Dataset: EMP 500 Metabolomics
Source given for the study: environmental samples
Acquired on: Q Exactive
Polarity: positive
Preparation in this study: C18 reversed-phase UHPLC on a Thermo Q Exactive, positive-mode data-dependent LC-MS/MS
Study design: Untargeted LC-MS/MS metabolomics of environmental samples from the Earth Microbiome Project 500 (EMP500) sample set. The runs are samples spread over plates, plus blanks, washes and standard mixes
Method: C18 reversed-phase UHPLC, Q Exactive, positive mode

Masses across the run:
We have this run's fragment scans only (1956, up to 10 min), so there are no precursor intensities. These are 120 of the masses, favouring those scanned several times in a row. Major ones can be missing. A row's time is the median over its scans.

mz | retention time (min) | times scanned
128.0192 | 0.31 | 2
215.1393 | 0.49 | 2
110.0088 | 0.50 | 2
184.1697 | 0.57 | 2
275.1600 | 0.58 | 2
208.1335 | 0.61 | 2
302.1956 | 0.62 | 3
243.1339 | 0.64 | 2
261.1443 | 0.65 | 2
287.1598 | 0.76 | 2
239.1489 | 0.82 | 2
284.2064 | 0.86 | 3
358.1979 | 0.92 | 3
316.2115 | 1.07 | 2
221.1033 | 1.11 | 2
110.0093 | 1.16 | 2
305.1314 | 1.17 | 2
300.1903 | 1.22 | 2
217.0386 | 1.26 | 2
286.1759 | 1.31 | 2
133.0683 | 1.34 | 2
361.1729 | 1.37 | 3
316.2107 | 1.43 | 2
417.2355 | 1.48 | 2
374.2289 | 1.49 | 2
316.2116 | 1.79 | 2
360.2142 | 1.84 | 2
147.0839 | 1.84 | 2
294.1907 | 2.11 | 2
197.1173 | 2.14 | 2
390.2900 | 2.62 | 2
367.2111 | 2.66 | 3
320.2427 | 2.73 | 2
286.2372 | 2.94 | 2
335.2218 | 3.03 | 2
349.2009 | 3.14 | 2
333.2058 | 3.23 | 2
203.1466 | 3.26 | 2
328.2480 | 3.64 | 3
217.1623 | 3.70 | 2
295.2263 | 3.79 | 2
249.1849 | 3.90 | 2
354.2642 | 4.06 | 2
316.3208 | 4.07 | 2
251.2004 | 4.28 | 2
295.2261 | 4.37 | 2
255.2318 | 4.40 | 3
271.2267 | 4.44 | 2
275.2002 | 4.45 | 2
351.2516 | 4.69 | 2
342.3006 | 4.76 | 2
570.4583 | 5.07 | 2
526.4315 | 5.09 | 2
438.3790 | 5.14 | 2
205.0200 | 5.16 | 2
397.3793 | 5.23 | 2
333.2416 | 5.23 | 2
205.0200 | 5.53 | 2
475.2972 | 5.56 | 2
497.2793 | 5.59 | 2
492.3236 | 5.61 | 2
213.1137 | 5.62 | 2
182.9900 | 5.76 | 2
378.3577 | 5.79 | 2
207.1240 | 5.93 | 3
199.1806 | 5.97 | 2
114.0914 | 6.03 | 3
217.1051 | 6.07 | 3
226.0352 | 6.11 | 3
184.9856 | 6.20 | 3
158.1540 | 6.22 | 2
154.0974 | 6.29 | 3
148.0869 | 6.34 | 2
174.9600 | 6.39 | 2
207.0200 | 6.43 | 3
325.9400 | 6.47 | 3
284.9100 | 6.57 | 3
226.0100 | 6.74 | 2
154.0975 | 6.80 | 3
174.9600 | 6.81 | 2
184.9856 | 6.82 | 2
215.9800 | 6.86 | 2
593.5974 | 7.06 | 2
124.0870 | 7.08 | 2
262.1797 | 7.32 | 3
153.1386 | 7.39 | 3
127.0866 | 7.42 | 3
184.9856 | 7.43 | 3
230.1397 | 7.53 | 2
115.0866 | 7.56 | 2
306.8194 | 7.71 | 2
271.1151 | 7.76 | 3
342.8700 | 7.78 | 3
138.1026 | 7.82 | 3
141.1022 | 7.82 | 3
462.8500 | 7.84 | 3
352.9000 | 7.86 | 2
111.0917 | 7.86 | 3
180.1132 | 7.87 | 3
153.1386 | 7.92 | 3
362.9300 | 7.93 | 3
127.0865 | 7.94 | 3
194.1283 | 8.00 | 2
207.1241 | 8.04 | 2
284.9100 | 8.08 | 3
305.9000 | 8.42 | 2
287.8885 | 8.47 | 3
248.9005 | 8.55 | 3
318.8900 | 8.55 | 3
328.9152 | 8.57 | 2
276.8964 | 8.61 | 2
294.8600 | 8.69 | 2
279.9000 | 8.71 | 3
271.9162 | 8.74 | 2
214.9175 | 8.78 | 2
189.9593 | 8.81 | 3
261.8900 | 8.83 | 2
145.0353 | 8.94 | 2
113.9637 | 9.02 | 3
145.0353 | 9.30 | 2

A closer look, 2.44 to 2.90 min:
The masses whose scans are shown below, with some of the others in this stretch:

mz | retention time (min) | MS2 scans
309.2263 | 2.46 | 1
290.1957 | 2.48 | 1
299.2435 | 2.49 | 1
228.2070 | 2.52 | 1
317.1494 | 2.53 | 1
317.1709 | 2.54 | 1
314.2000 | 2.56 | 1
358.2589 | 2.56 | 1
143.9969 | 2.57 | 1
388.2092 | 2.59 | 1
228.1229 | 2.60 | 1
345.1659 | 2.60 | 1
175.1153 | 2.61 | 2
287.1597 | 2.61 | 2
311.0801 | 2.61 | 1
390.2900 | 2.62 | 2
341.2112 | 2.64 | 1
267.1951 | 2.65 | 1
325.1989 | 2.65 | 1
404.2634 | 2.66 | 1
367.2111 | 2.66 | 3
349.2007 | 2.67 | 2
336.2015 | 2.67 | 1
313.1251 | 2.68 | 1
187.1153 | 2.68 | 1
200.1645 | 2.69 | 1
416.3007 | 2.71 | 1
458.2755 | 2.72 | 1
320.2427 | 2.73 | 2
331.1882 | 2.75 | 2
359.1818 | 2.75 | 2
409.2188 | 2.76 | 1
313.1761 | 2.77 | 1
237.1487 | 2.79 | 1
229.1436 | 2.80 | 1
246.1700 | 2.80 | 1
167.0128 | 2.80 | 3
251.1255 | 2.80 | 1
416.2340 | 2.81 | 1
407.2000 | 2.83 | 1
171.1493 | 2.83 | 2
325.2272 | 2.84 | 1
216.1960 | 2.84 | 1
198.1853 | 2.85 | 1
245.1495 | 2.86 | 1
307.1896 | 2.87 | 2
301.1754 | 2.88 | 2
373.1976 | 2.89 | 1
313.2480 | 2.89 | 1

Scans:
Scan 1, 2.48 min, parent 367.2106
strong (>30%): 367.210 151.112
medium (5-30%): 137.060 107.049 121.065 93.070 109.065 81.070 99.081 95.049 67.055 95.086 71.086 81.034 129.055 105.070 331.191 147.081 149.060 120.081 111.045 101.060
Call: Losses from the precursor: 2 H2O to 331.191. Fragments with one fitting formula: 120.081 C8H10N+, 111.045 C6H7O2+, 105.070 C8H9+, 95.086 C7H11+, 93.070 C7H9+, 81.070 C6H9+, 71.086 C5H11+, 67.055 C5H7+.

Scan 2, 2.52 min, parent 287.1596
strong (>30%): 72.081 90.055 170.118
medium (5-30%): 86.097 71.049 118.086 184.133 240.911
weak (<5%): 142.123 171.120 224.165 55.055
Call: C13H23N2O5+; most likely C13H22N2O5 as [M+H]+. No structure assigned. Estimated probability 0.96. Class: Carboxylic acids and derivatives.
Peak formulas, by exact mass:
m/z 71.049 C4H7O+
m/z 72.081 C4H10N+
m/z 86.097 C5H12N+
m/z 90.055 C3H8NO2+
m/z 118.086 C5H12NO2+
m/z 142.123 C8H16NO+
m/z 170.118 C9H16NO2+
m/z 184.133 C10H18NO2+

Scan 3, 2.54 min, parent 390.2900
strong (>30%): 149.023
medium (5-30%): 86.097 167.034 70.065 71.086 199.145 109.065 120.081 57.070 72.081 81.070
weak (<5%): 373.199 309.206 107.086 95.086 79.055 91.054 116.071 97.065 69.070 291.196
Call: Fragments with one fitting formula: 120.081 C8H10N+, 86.097 C5H12N+, 81.070 C6H9+, 72.081 C4H10N+, 71.086 C5H11+, 70.065 C4H8N+, 57.070 C4H9+.

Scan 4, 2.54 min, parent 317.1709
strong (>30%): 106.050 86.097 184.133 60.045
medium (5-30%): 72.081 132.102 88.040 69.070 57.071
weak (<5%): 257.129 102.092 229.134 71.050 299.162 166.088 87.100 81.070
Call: C14H25N2O6+; most likely C14H24N2O6 as [M+H]+. No structure assigned. Estimated probability 0.87. Class: Carboxylic acids and derivatives.
Peak formulas, by exact mass:
m/z 57.071 C4H9+
m/z 60.045 C2H6NO+
m/z 69.070 C5H9+
m/z 71.050 C4H7O+
m/z 72.081 C4H10N+
m/z 86.097 C5H12N+
m/z 88.040 C3H6NO2+
m/z 102.092 C5H12NO+
m/z 106.050 C3H8NO3+
m/z 132.102 C6H14NO2+
m/z 166.088 C9H12NO2+
m/z 184.133 C10H18NO2+
m/z 299.162 C14H23N2O5+ (loss of H2O)

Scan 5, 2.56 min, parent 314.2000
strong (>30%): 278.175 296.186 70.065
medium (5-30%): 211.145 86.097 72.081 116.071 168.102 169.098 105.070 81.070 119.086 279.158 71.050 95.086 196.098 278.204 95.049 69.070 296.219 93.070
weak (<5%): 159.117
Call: Fragments with one fitting formula: 119.086 C9H11+, 105.070 C8H9+, 95.086 C7H11+, 93.070 C7H9+, 86.097 C5H12N+, 81.070 C6H9+, 72.081 C4H10N+, 71.050 C4H7O+, 70.065 C4H8N+, 69.070 C5H9+.

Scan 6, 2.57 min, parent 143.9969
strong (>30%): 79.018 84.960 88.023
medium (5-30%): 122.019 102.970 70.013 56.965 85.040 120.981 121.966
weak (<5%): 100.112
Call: Fragments with one fitting formula: 79.018 C5H3O+.

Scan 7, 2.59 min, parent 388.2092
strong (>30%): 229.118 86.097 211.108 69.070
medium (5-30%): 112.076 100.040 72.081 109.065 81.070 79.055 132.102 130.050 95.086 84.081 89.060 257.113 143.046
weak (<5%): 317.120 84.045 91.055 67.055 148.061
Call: Ion formula probably C22H30NO5+. A better scan would help confirm this. Estimated probability 0.65.
Peak formulas, by exact mass:
m/z 67.055 C5H7+
m/z 69.070 C5H9+
m/z 72.081 C4H10N+
m/z 79.055 C6H7+
m/z 81.070 C6H9+
m/z 84.045 C4H6NO+
m/z 84.081 C5H10N+
m/z 86.097 C5H12N+
m/z 91.055 C7H7+
m/z 95.086 C7H11+
m/z 100.040 C4H6NO2+
m/z 109.065 C7H9O+
m/z 112.076 C6H10NO+
m/z 130.050 C5H8NO3+
m/z 132.102 C6H14NO2+
m/z 148.061 C5H10NO4+

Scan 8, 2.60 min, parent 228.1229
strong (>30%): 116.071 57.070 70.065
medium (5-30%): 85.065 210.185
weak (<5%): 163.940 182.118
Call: C11H18NO4+; most likely C11H17NO4 as [M+H]+. No structure assigned. Estimated probability 0.99. Class: Carboxylic acids and derivatives.
Peak formulas, by exact mass:
m/z 57.070 C4H9+
m/z 70.065 C4H8N+
m/z 85.065 C5H9O+
m/z 116.071 C5H10NO2+

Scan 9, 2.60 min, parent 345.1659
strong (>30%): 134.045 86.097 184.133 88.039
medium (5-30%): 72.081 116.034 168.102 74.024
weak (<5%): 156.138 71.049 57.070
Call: Ion formula probably C15H25N2O7+. Estimated probability 0.79. Class: Carboxylic acids and derivatives.
Peak formulas, by exact mass:
m/z 71.049 C4H7O+
m/z 72.081 C4H10N+
m/z 74.024 C2H4NO2+
m/z 86.097 C5H12N+
m/z 88.039 C3H6NO2+
m/z 116.034 C4H6NO3+
m/z 134.045 C4H8NO4+
m/z 156.138 C9H18NO+
m/z 168.102 C9H14NO2+
m/z 184.133 C10H18NO2+

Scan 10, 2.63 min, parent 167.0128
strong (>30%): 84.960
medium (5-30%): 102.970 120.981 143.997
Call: Reads as calcium adduct ion (CaC5H7N2O2+). Estimated probability 0.89.

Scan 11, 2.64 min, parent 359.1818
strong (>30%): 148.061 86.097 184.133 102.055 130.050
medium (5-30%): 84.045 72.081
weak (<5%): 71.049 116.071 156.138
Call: C16H27N2O7+; most likely C16H26N2O7 as [M+H]+. No structure assigned. Estimated probability 0.97. Class: Carboxylic acids and derivatives.
Peak formulas, by exact mass:
m/z 71.049 C4H7O+
m/z 72.081 C4H10N+
m/z 84.045 C4H6NO+
m/z 86.097 C5H12N+
m/z 102.055 C4H8NO2+
m/z 130.050 C5H8NO3+
m/z 148.061 C5H10NO4+
m/z 184.133 C10H18NO2+

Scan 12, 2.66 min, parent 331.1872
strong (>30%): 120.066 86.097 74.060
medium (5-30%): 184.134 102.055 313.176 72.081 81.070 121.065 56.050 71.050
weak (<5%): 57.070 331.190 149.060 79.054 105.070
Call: C15H27N2O6+; most likely C15H26N2O6 as [M+H]+. No structure assigned. Estimated probability 0.89. Class: Carboxylic acids and derivatives.
Peak formulas, by exact mass:
m/z 56.050 C3H6N+
m/z 57.070 C4H9+
m/z 71.050 C4H7O+
m/z 72.081 C4H10N+
m/z 74.060 C3H8NO+
m/z 79.054 C6H7+
m/z 81.070 C6H9+
m/z 86.097 C5H12N+
m/z 102.055 C4H8NO2+
m/z 120.066 C4H10NO3+
m/z 121.065 C8H9O+
m/z 149.060 C9H9O2+
m/z 184.134 C10H18NO2+
m/z 313.176 C15H25N2O5+ (loss of H2O)
m/z 331.190 C15H27N2O6+ (precursor)

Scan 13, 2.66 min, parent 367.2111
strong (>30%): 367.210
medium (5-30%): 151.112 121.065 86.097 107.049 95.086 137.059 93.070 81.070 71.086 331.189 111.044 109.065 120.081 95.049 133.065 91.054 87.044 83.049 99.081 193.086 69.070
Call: Losses from the precursor: 2 H2O to 331.189. Fragments with one fitting formula: 120.081 C8H10N+, 95.086 C7H11+, 93.070 C7H9+, 91.054 C7H7+, 87.044 C4H7O2+, 86.097 C5H12N+, 81.070 C6H9+, 71.086 C5H11+, 69.070 C5H9+.

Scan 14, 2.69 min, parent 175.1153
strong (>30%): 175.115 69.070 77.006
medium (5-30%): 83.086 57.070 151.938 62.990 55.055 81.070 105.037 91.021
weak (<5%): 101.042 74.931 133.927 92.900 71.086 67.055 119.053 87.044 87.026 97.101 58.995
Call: C9H19OS+; most likely C9H18OS as [M+H]+. No structure assigned. Estimated probability 0.78.
Peak formulas, by exact mass:
m/z 55.055 C4H7+
m/z 57.070 C4H9+
m/z 58.995 C2H3S+
m/z 62.990 CH3OS+
m/z 67.055 C5H7+
m/z 69.070 C5H9+
m/z 71.086 C5H11+
m/z 77.006 C2H5OS+ (loss of C7H14)
m/z 81.070 C6H9+
m/z 83.086 C6H11+ (loss of C3H8OS)
m/z 87.026 C4H7S+ (loss of C5H12O)
m/z 91.021 C3H7OS+ (loss of C6H12)
m/z 97.101 C7H13+ (loss of C2H6OS)
m/z 101.042 C5H9S+ (loss of C4H10O)
m/z 105.037 C4H9OS+ (loss of C5H10)
m/z 119.053 C5H11OS+ (loss of C4H8)
m/z 175.115 C9H19OS+ (precursor)

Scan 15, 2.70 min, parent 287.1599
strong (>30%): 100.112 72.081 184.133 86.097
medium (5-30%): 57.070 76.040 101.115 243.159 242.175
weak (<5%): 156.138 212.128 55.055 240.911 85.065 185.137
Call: Ion formula probably C13H23N2O5+. Estimated probability 0.57.
Peak formulas, by exact mass:
m/z 57.070 C4H9+
m/z 72.081 C4H10N+
m/z 76.040 C2H6NO2+
m/z 86.097 C5H12N+
m/z 100.112 C6H14N+
m/z 156.138 C9H18NO+
m/z 184.133 C10H18NO2+
m/z 212.128 C11H18NO3+ (loss of C2H5NO2)

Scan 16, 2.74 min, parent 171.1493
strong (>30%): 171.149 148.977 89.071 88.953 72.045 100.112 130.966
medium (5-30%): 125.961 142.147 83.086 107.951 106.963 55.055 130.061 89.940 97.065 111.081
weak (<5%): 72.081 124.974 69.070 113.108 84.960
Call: C9H19N2O+; most likely C9H18N2O as [M+H]+. No structure assigned.

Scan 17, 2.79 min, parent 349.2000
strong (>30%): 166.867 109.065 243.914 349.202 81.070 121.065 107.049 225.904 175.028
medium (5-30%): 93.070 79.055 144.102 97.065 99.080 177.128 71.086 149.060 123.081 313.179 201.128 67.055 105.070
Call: Losses from the precursor: 2 H2O to 313.179. Fragments with one fitting formula: 105.070 C8H9+, 93.070 C7H9+, 81.070 C6H9+, 79.055 C6H7+, 71.086 C5H11+, 67.055 C5H7+.

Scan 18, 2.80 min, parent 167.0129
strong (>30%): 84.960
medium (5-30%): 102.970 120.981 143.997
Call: Likely inorganic or metal-containing ion. Estimated probability 0.80.

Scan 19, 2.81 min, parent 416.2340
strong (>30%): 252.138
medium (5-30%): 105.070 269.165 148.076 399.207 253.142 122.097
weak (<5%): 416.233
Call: C26H30N3O2+; most likely C26H29N3O2 as [M+H]+. No structure assigned. Estimated probability 0.93. Class: Benzene and substituted derivatives.
Possible structures for C26H29N3O2 [M+H]+ (probability):
Molleurea A, O=C(NCCc1ccccc1)NCCc1ccccc1C(=O)NCCc1ccccc1: 0.46
NCCc1ccccc1C(=O)NCCc1ccccc1C(=O)NCCc1ccccc1 (in silico): 0.03
NCc1ccccc1CC(=O)NCCc1ccccc1C(=O)NCCc1ccccc1 (in silico): 0.03
none of these: 0.48
Peak formulas, by exact mass:
m/z 105.070 C8H9+
m/z 122.097 C8H12N+
m/z 148.076 C9H10NO+
m/z 252.138 C17H18NO+
m/z 269.165 C17H21N2O+
m/z 399.207 C26H27N2O2+ (loss of NH3)
m/z 416.233 C26H30N3O2+ (precursor)

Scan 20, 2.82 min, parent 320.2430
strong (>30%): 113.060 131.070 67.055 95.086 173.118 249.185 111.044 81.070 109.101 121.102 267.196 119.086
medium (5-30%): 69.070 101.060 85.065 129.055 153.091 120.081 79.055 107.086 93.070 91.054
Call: The ion is C16H34NO5+. Estimated probability 1.00.
Peak formulas, by exact mass:
m/z 67.055 C5H7+
m/z 69.070 C5H9+
m/z 79.055 C6H7+
m/z 81.070 C6H9+
m/z 85.065 C5H9O+
m/z 91.054 C7H7+
m/z 93.070 C7H9+
m/z 95.086 C7H11+
m/z 101.060 C5H9O2+
m/z 107.086 C8H11+
m/z 109.101 C8H13+
m/z 111.044 C6H7O2+
m/z 113.060 C6H9O2+
m/z 119.086 C9H11+
m/z 121.102 C9H13+
m/z 129.055 C6H9O3+
m/z 131.070 C6H11O3+
m/z 153.091 C9H13O2+
m/z 173.118 C9H17O3+
m/z 249.185 C16H25O2+
m/z 267.196 C16H27O3+ (loss of 2 H2O + NH3)

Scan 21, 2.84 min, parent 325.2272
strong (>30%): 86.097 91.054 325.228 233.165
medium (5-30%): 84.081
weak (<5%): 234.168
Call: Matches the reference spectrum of Denatonium. Formula C21H29N2O, ion [M]+, structure CC[N+](CC)(CC(=O)Nc1c(C)cccc1C)Cc1ccccc1. Belongs to Organic acids and derivatives > Carboxylic acids and derivatives.
Peak formulas, by exact mass:
m/z 84.081 C5H10N+
m/z 86.097 C5H12N+
m/z 91.054 C7H7+ benzyl/tropylium
m/z 233.165 C14H21N2O+ (loss of C7H8)
m/z 325.228 C21H29N2O+ (precursor)

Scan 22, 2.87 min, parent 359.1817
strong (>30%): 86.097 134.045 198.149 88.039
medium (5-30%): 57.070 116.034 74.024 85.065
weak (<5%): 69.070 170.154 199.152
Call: C16H27N2O7+; most likely C16H26N2O7 as [M+H]+. No structure assigned. Estimated probability 0.76.
Peak formulas, by exact mass:
m/z 57.070 C4H9+
m/z 69.070 C5H9+
m/z 74.024 C2H4NO2+
m/z 85.065 C5H9O+
m/z 86.097 C5H12N+
m/z 88.039 C3H6NO2+
m/z 116.034 C4H6NO3+
m/z 134.045 C4H8NO4+
m/z 170.154 C10H20NO+
m/z 198.149 C11H20NO2+

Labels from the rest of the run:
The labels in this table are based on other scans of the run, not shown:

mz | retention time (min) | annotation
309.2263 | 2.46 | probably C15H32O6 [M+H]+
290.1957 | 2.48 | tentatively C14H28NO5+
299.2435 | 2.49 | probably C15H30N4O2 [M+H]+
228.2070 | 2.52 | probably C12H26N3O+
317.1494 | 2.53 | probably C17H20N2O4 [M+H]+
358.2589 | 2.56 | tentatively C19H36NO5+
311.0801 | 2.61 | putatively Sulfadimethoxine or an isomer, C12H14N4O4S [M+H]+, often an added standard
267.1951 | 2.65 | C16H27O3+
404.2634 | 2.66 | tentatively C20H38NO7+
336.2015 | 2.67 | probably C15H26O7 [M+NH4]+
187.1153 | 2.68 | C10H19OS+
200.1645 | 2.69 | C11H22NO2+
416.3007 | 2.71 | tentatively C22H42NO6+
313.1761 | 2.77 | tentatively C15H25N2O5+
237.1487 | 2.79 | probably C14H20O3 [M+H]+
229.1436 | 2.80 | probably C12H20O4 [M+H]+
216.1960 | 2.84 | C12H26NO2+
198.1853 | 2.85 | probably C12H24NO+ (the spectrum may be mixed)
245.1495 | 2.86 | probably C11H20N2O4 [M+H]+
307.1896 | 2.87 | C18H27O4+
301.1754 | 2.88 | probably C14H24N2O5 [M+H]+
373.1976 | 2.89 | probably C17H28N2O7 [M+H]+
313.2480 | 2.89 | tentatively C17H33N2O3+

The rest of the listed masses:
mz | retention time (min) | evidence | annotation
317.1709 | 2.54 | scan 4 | probably C14H24N2O6 [M+H]+
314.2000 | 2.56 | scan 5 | no label
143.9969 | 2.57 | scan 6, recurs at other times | no label (perhaps background, or a peak's tail)
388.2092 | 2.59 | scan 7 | tentatively C22H30NO5+
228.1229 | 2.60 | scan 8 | probably C11H17NO4 [M+H]+
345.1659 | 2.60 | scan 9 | tentatively C15H25N2O7+
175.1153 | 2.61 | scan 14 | probably C9H18OS [M+H]+
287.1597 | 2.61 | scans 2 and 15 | probably C13H22N2O5 [M+H]+
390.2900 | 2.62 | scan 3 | no label
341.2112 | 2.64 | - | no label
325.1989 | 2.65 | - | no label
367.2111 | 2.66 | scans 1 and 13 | no label
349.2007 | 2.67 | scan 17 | no label
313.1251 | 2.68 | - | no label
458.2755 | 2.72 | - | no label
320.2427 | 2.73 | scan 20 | C16H34NO5+
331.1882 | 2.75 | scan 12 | probably C15H26N2O6 [M+H]+
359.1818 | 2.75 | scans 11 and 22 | probably C16H26N2O7 [M+H]+
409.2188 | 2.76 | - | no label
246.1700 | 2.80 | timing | probably [M+NH4]+ of the molecule that gives 229.1436 (C12H20O4)
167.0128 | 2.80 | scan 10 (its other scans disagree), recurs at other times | probably a calcium adduct ion (perhaps background, or a peak's tail)
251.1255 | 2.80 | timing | probably [M+Na]+ of the molecule that gives 229.1436 (C12H20O4)
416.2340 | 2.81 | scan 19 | probably C26H29N3O2 [M+H]+
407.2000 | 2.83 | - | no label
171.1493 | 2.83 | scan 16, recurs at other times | probably C9H18N2O [M+H]+ (perhaps background, or a peak's tail)
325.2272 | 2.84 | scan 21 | putatively Denatonium, C21H29N2O [M]+, usually a lab contaminant

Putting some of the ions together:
- At 2.80 min, 3 masses probably come from one molecule, C12H20O4: 229.1436 [M+H]+, 251.1255 [M+Na]+ and 246.1700 [M+NH4]+.